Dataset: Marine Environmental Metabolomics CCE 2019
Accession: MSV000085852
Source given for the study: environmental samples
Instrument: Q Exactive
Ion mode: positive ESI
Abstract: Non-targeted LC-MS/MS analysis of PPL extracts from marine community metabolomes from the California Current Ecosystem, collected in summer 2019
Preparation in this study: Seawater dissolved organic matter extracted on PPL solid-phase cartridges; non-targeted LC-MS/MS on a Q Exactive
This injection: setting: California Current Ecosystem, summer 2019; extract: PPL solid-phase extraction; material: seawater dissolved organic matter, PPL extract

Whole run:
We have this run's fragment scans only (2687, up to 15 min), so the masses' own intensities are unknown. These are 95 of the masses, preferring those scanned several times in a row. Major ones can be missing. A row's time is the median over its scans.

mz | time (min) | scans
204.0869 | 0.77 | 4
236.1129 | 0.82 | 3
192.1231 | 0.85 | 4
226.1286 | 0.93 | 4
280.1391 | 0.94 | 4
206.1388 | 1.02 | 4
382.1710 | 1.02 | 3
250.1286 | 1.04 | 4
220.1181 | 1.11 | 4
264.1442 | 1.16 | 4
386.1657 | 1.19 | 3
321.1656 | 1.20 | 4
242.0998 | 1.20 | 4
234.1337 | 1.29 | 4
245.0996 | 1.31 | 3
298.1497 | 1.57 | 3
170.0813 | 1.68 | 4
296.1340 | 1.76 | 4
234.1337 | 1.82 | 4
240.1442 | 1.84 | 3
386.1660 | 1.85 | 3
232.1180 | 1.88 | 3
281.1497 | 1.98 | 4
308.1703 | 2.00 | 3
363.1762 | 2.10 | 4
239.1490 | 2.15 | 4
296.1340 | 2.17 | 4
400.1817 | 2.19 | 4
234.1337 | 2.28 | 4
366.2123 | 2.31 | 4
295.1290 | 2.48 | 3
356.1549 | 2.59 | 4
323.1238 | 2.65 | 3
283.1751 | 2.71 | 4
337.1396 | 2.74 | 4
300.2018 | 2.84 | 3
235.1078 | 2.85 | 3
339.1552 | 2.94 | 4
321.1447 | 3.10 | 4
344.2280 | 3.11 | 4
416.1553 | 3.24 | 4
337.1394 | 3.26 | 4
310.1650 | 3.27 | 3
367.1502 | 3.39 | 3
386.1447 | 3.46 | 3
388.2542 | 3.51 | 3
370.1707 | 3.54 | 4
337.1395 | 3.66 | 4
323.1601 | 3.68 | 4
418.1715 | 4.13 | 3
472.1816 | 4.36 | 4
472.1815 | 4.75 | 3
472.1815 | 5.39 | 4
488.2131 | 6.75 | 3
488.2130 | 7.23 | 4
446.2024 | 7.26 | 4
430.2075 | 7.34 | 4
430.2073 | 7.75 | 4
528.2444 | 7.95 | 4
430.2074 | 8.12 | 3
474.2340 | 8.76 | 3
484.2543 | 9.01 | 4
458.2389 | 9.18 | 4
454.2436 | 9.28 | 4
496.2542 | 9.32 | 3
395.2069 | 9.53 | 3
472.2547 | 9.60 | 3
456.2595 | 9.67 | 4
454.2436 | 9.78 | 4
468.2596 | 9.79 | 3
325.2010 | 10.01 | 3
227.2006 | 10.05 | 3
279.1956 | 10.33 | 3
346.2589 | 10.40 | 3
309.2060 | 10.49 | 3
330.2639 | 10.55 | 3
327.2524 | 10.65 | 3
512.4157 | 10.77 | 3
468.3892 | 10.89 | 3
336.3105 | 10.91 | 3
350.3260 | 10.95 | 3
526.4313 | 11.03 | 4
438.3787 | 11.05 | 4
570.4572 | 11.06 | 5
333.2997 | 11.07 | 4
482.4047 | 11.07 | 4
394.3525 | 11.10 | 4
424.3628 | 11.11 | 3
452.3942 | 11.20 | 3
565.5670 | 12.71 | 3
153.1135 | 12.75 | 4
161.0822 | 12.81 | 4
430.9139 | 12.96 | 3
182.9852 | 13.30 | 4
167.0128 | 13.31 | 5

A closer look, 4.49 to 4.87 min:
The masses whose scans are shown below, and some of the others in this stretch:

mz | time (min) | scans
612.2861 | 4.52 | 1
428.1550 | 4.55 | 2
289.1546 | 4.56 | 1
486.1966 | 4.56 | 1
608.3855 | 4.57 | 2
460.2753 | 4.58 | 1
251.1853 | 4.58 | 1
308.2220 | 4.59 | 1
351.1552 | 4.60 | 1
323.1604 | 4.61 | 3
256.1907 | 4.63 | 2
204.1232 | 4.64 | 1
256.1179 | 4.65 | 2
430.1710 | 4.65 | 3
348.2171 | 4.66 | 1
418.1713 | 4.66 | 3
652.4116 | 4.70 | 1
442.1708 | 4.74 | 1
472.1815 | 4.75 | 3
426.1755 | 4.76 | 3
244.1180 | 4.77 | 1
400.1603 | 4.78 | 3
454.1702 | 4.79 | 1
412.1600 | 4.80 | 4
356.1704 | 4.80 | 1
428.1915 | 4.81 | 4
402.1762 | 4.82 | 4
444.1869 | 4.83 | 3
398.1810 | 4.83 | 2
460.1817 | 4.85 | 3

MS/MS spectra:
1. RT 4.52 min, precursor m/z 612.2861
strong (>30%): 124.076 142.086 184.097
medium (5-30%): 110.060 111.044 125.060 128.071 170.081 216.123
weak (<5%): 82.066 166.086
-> Best ion formula, uncertain: C26H46NO15+. Estimated probability 0.78. Likely class: Organooxygen compounds.
Peak formulas, by exact mass: 82.066: C5H8N+ | 110.060: C6H8NO+ | 111.044: C6H7O2+ | 124.076: C7H10NO+ | 125.060: C7H9O2+ | 128.071: C6H10NO2+ | 142.086: C7H12NO2+ | 166.086: C9H12NO2+ | 170.081: C8H12NO3+ | 184.097: C9H14NO3+ | 216.123: C10H18NO4+

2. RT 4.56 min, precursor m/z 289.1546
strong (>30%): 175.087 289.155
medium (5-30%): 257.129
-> C16H21N2O3+; most likely C16H20N2O3 as [M+H]+. No structure assigned. This scan alone may not settle the call. Estimated probability 0.83.
Peak formulas, by exact mass: 175.087: C10H11N2O+ | 257.129: C15H17N2O2+ (loss of CH4O) | 289.155: C16H21N2O3+ precursor

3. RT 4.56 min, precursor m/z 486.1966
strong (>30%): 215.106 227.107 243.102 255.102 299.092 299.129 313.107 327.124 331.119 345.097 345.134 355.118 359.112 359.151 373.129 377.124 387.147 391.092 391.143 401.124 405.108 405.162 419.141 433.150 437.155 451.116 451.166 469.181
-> C22H32NO11+; most likely C22H28O11 as [M+NH4]+. No structure assigned.

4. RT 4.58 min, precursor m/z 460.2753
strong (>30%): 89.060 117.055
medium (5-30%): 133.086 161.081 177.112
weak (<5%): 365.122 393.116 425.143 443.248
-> C19H42NO11+; most likely C19H38O11 as [M+NH4]+. No structure assigned. Estimated probability 0.99.
Peak formulas, by exact mass: 89.060: C4H9O2+ | 117.055: C5H9O3+ | 133.086: C6H13O3+ | 161.081: C7H13O4+ | 177.112: C8H17O4+
Ranked candidates for C19H38O11 [M+NH4]+: 0.23 COC(=O)COCCOCCOCCOCCOCCOCCOCCOCCO | 0.07 O=C(O)CCOCCOCCOCCOCCOCCOCCOCCOCCO | 0.70 other

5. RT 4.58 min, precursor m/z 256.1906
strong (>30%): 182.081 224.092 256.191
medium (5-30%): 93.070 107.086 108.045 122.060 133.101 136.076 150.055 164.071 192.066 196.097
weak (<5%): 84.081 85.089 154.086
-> Best ion formula, uncertain: C14H26NO3+. This scan alone may not settle the call. Some main peaks are unassigned, so the spectrum may be mixed.

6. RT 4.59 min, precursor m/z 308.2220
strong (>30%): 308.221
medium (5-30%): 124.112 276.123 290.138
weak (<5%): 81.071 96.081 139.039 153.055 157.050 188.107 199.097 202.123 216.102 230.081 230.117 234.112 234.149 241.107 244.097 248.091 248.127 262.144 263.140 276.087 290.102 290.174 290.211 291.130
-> C18H30NO3+; most likely C18H29NO3 as [M+H]+. No structure assigned.

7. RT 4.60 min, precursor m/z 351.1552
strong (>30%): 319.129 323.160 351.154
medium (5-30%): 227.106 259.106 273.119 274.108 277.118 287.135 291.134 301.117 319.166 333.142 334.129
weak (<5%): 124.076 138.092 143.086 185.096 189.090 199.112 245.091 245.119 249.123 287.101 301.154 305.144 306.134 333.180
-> Best ion formula, uncertain: C17H23N2O6+.

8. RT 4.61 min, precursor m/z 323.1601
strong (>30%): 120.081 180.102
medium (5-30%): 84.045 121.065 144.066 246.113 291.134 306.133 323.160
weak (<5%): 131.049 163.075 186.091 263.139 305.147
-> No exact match. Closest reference: 3-hydroxypentanoyl phenylalanine, CCC(O)CC(=O)NC(Cc1ccccc1)C(=O)O ([M+H]+ 266.1387), shifted by +57.0215 (+C2H3NO). Formula C16H22N2O5, [M+H]+. The link is tentative.
Peak formulas, by exact mass: 120.081: C8H10N+ | 121.065: C8H9O+ | 131.049: C9H7O+ | 144.066: C6H10NO3+ | 163.075: C10H11O2+ | 180.102: C10H14NO2+ | 323.160: C16H23N2O5+ precursor

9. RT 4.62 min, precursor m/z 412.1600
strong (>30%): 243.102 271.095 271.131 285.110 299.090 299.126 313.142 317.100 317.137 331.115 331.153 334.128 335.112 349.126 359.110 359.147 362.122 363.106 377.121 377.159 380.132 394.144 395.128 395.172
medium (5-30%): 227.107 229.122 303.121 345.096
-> Ion formula C19H26NO9+; adduct and structure open. This scan alone may not settle the call.

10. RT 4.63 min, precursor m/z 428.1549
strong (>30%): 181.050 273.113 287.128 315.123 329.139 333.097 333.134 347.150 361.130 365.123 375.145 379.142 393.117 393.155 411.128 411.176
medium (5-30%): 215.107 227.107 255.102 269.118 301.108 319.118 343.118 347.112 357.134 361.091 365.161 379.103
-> C19H26NO10+; most likely C19H22O10 as [M+NH4]+. No structure assigned.

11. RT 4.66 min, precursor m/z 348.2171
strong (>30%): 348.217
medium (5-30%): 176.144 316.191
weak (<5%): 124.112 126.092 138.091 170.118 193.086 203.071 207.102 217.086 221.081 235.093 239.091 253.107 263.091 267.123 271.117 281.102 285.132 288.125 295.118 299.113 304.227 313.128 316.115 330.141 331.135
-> C20H30NO4+; most likely C20H29NO4 as [M+H]+. No structure assigned.

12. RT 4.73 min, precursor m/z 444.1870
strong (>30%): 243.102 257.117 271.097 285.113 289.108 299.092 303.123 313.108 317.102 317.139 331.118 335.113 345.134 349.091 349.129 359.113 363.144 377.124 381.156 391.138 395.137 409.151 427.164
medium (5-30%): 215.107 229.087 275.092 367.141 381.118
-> C20H30NO10+; most likely C20H26O10 as [M+NH4]+. No structure assigned. Estimated probability 0.95.
Peak formulas, by exact mass: 215.107: C14H15O2+ | 229.087: C14H13O3+ | 243.102: C15H15O3+ | 285.113: C17H17O4+ | 299.092: C17H15O5+ | 303.123: C17H19O5+ | 313.108: C18H17O5+ | 317.139: C18H21O5+ | 331.118: C18H19O6+ | 335.113: C17H19O7+ | 345.134: C19H21O6+ | 349.129: C18H21O7+ | 359.113: C19H19O7+ | 363.144: C19H23O7+ | 367.141: C18H23O8+ (loss of C2H7NO2) | 377.124: C19H21O8+ | 381.156: C19H25O8+ (loss of CH5NO2) | 409.151: C20H25O9+ (loss of H2O + NH3)

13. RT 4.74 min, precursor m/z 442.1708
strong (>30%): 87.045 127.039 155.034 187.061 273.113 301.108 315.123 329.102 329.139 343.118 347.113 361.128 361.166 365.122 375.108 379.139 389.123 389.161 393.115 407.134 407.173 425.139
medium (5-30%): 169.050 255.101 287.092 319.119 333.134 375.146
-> C20H28NO10+; most likely C20H24O10 as [M+NH4]+. No structure assigned. Estimated probability 0.95.
Peak formulas, by exact mass: 87.045: C4H7O2+ | 127.039: C6H7O3+ | 155.034: C7H7O4+ | 169.050: C8H9O4+ | 187.061: C8H11O5+ | 273.113: C16H17O4+ | 301.108: C17H17O5+ | 315.123: C18H19O5+ | 319.119: C17H19O6+ | 329.102: C18H17O6+ | 329.139: C19H21O5+ | 333.134: C18H21O6+ | 347.113: C18H19O7+ | 361.128: C19H21O7+ | 375.108: C19H19O8+ | 379.139: C19H23O8+ (loss of CH5NO2) | 407.134: C20H23O9+ (loss of H2O + NH3)

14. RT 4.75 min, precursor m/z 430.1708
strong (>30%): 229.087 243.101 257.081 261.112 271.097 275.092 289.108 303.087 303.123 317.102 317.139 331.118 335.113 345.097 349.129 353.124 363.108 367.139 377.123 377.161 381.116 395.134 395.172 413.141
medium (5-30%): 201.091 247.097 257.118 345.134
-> C19H28NO10+; most likely C19H24O10 as [M+NH4]+. No structure assigned. Estimated probability 0.98.
Peak formulas, by exact mass: 201.091: C13H13O2+ | 229.087: C14H13O3+ | 247.097: C14H15O4+ | 257.118: C16H17O3+ | 271.097: C16H15O4+ | 289.108: C16H17O5+ | 303.087: C16H15O6+ | 303.123: C17H19O5+ | 317.102: C17H17O6+ | 317.139: C18H21O5+ | 331.118: C18H19O6+ | 335.113: C17H19O7+ | 345.097: C18H17O7+ | 349.129: C18H21O7+ | 353.124: C17H21O8+ (loss of C2H7NO2) | 363.108: C18H19O8+ | 367.139: C18H23O8+ (loss of CH5NO2) | 395.134: C19H23O9+ (loss of H2O + NH3)

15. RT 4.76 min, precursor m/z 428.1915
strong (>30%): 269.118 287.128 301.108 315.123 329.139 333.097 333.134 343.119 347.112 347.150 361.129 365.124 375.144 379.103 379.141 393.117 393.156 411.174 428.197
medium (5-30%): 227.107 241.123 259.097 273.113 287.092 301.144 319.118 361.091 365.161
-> C20H30NO9+; most likely C20H26O9 as [M+NH4]+. No structure assigned. Estimated probability 0.98.
Peak formulas, by exact mass: 227.107: C15H15O2+ | 269.118: C17H17O3+ | 287.128: C17H19O4+ | 301.108: C17H17O5+ | 301.144: C18H21O4+ | 315.123: C18H19O5+ | 319.118: C17H19O6+ | 329.139: C19H21O5+ | 333.134: C18H21O6+ | 343.119: C19H19O6+ | 347.150: C19H23O6+ | 361.129: C19H21O7+ | 365.124: C18H21O8+ | 365.161: C19H25O7+ (loss of CH5NO2) | 375.144: C20H23O7+ (loss of 2 H2O + NH3) | 379.141: C19H23O8+ | 393.156: C20H25O8+ (loss of H2O + NH3) | 428.197: C20H30NO9+ precursor

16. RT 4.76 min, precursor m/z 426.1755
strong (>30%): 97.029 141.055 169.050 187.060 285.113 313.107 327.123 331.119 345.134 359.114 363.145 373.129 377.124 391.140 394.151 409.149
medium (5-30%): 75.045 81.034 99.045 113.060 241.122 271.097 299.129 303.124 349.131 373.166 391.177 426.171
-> Ion formula C20H28NO9+; adduct and structure open. Estimated probability 1.00.
Peak formulas, by exact mass: 75.045: C3H7O2+ | 81.034: C5H5O+ | 97.029: C5H5O2+ | 99.045: C5H7O2+ | 113.060: C6H9O2+ | 141.055: C7H9O3+ | 169.050: C8H9O4+ | 187.060: C8H11O5+ | 241.122: C16H17O2+ | 285.113: C17H17O4+ | 299.129: C18H19O4+ | 303.124: C17H19O5+ | 313.107: C18H17O5+ | 327.123: C19H19O5+ | 331.119: C18H19O6+ | 345.134: C19H21O6+ | 359.114: C19H19O7+ | 363.145: C19H23O7+ (loss of CH5NO2) | 373.129: C20H21O7+ (loss of 2 H2O + NH3) | 377.124: C19H21O8+ | 391.140: C20H23O8+ (loss of H2O + NH3) | 394.151: C19H24NO8+ (loss of CH4O)

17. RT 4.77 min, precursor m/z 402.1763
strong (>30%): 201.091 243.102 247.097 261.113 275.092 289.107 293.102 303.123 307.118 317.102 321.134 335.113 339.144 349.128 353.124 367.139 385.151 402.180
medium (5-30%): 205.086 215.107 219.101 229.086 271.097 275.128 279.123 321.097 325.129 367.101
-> C18H28NO9+; most likely C18H24O9 as [M+NH4]+. No structure assigned. Estimated probability 1.00.
Peak formulas, by exact mass: 201.091: C13H13O2+ | 205.086: C12H13O3+ | 215.107: C14H15O2+ | 219.101: C13H15O3+ | 243.102: C15H15O3+ | 261.113: C15H17O4+ | 271.097: C16H15O4+ | 275.092: C15H15O5+ | 279.123: C15H19O5+ | 289.107: C16H17O5+ | 293.102: C15H17O6+ | 303.123: C17H19O5+ | 307.118: C16H19O6+ | 317.102: C17H17O6+ | 321.097: C16H17O7+ | 321.134: C17H21O6+ | 325.129: C16H21O7+ (loss of C2H7NO2) | 335.113: C17H19O7+ | 349.128: C18H21O7+ (loss of 2 H2O + NH3) | 353.124: C17H21O8+ | 367.139: C18H23O8+ (loss of H2O + NH3) | 385.151: C18H25O9+ (loss of NH3) | 402.180: C18H28NO9+ precursor

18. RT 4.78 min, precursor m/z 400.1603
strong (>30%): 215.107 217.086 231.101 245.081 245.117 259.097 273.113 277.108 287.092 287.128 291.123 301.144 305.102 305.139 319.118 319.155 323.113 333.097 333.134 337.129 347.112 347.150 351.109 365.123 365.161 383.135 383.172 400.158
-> C18H26NO9+; most likely C18H22O9 as [M+NH4]+. No structure assigned. Estimated probability 0.99.
Peak formulas, by exact mass: 215.107: C14H15O2+ | 217.086: C13H13O3+ | 245.117: C15H17O3+ | 259.097: C15H15O4+ | 273.113: C16H17O4+ | 277.108: C15H17O5+ | 287.092: C16H15O5+ | 287.128: C17H19O4+ | 291.123: C16H19O5+ | 305.102: C16H17O6+ | 305.139: C17H21O5+ (loss of CH5NO4) | 319.118: C17H19O6+ | 323.113: C16H19O7+ (loss of C2H7NO2) | 333.097: C17H17O7+ | 337.129: C17H21O7+ (loss of CH5NO2) | 351.109: C17H19O8+ | 365.123: C18H21O8+ (loss of H2O + NH3) | 383.135: C18H23O9+ (loss of NH3) | 400.158: C18H26NO9+ precursor

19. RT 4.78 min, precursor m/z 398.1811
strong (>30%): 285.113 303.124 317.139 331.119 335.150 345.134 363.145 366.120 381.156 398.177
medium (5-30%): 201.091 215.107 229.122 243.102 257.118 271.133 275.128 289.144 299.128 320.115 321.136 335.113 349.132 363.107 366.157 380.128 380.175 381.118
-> Ion formula C19H28NO8+; adduct and structure open. Estimated probability 1.00.
Peak formulas, by exact mass: 201.091: C13H13O2+ | 215.107: C14H15O2+ | 229.122: C15H17O2+ | 257.118: C16H17O3+ | 271.133: C17H19O3+ | 275.128: C16H19O4+ | 285.113: C17H17O4+ | 289.144: C17H21O4+ | 299.128: C18H19O4+ | 303.124: C17H19O5+ | 317.139: C18H21O5+ | 320.115: C16H18NO6+ | 331.119: C18H19O6+ | 335.113: C17H19O7+ | 335.150: C18H23O6+ (loss of CH5NO2) | 345.134: C19H21O6+ (loss of 2 H2O + NH3) | 363.145: C19H23O7+ (loss of H2O + NH3) | 366.157: C18H24NO7+ (loss of CH4O) | 381.156: C19H25O8+ (loss of NH3)

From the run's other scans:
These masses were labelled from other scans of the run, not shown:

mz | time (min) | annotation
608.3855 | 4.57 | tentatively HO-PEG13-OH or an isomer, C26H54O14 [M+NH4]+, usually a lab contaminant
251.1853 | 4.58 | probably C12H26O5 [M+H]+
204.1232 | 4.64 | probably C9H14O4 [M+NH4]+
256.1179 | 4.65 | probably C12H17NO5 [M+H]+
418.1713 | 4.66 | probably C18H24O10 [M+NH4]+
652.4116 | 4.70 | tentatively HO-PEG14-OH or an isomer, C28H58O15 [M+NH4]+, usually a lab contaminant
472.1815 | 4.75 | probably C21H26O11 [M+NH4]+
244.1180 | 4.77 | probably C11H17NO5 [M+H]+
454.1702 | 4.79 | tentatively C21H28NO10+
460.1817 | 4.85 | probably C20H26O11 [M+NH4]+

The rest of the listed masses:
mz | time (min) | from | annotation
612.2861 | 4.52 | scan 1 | tentatively C26H46NO15+
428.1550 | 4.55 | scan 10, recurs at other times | probably C19H22O10 [M+NH4]+ (perhaps background, or a peak's tail)
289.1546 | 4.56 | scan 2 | probably C16H20N2O3 [M+H]+
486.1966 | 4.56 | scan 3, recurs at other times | probably C22H28O11 [M+NH4]+ (perhaps background, or a peak's tail)
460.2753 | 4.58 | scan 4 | probably C19H38O11 [M+NH4]+
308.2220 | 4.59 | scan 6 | probably C18H29NO3 [M+H]+
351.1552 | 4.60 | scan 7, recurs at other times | tentatively C17H23N2O6+ (perhaps background, or a peak's tail)
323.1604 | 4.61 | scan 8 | probably C16H22N2O5 [M+H]+
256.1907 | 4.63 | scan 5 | tentatively C14H26NO3+ (the spectrum may be mixed)
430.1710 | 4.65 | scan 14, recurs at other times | probably C19H24O10 [M+NH4]+ (perhaps background, or a peak's tail)
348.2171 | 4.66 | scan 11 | probably C20H29NO4 [M+H]+
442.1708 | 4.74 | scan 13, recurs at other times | probably C20H24O10 [M+NH4]+ (perhaps background, or a peak's tail)
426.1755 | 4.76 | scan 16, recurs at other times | C20H28NO9+ (perhaps background, or a peak's tail)
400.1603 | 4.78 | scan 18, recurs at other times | probably C18H22O9 [M+NH4]+ (perhaps background, or a peak's tail)
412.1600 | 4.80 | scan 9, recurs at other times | probably C19H26NO9+ (perhaps background, or a peak's tail)
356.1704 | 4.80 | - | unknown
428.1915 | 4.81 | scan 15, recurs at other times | probably C20H26O9 [M+NH4]+ (perhaps background, or a peak's tail)
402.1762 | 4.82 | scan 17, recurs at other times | probably C18H24O9 [M+NH4]+ (perhaps background, or a peak's tail)
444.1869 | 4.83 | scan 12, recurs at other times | probably C20H26O10 [M+NH4]+ (perhaps background, or a peak's tail)
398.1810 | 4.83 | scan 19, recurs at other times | C19H28NO8+ (perhaps background, or a peak's tail)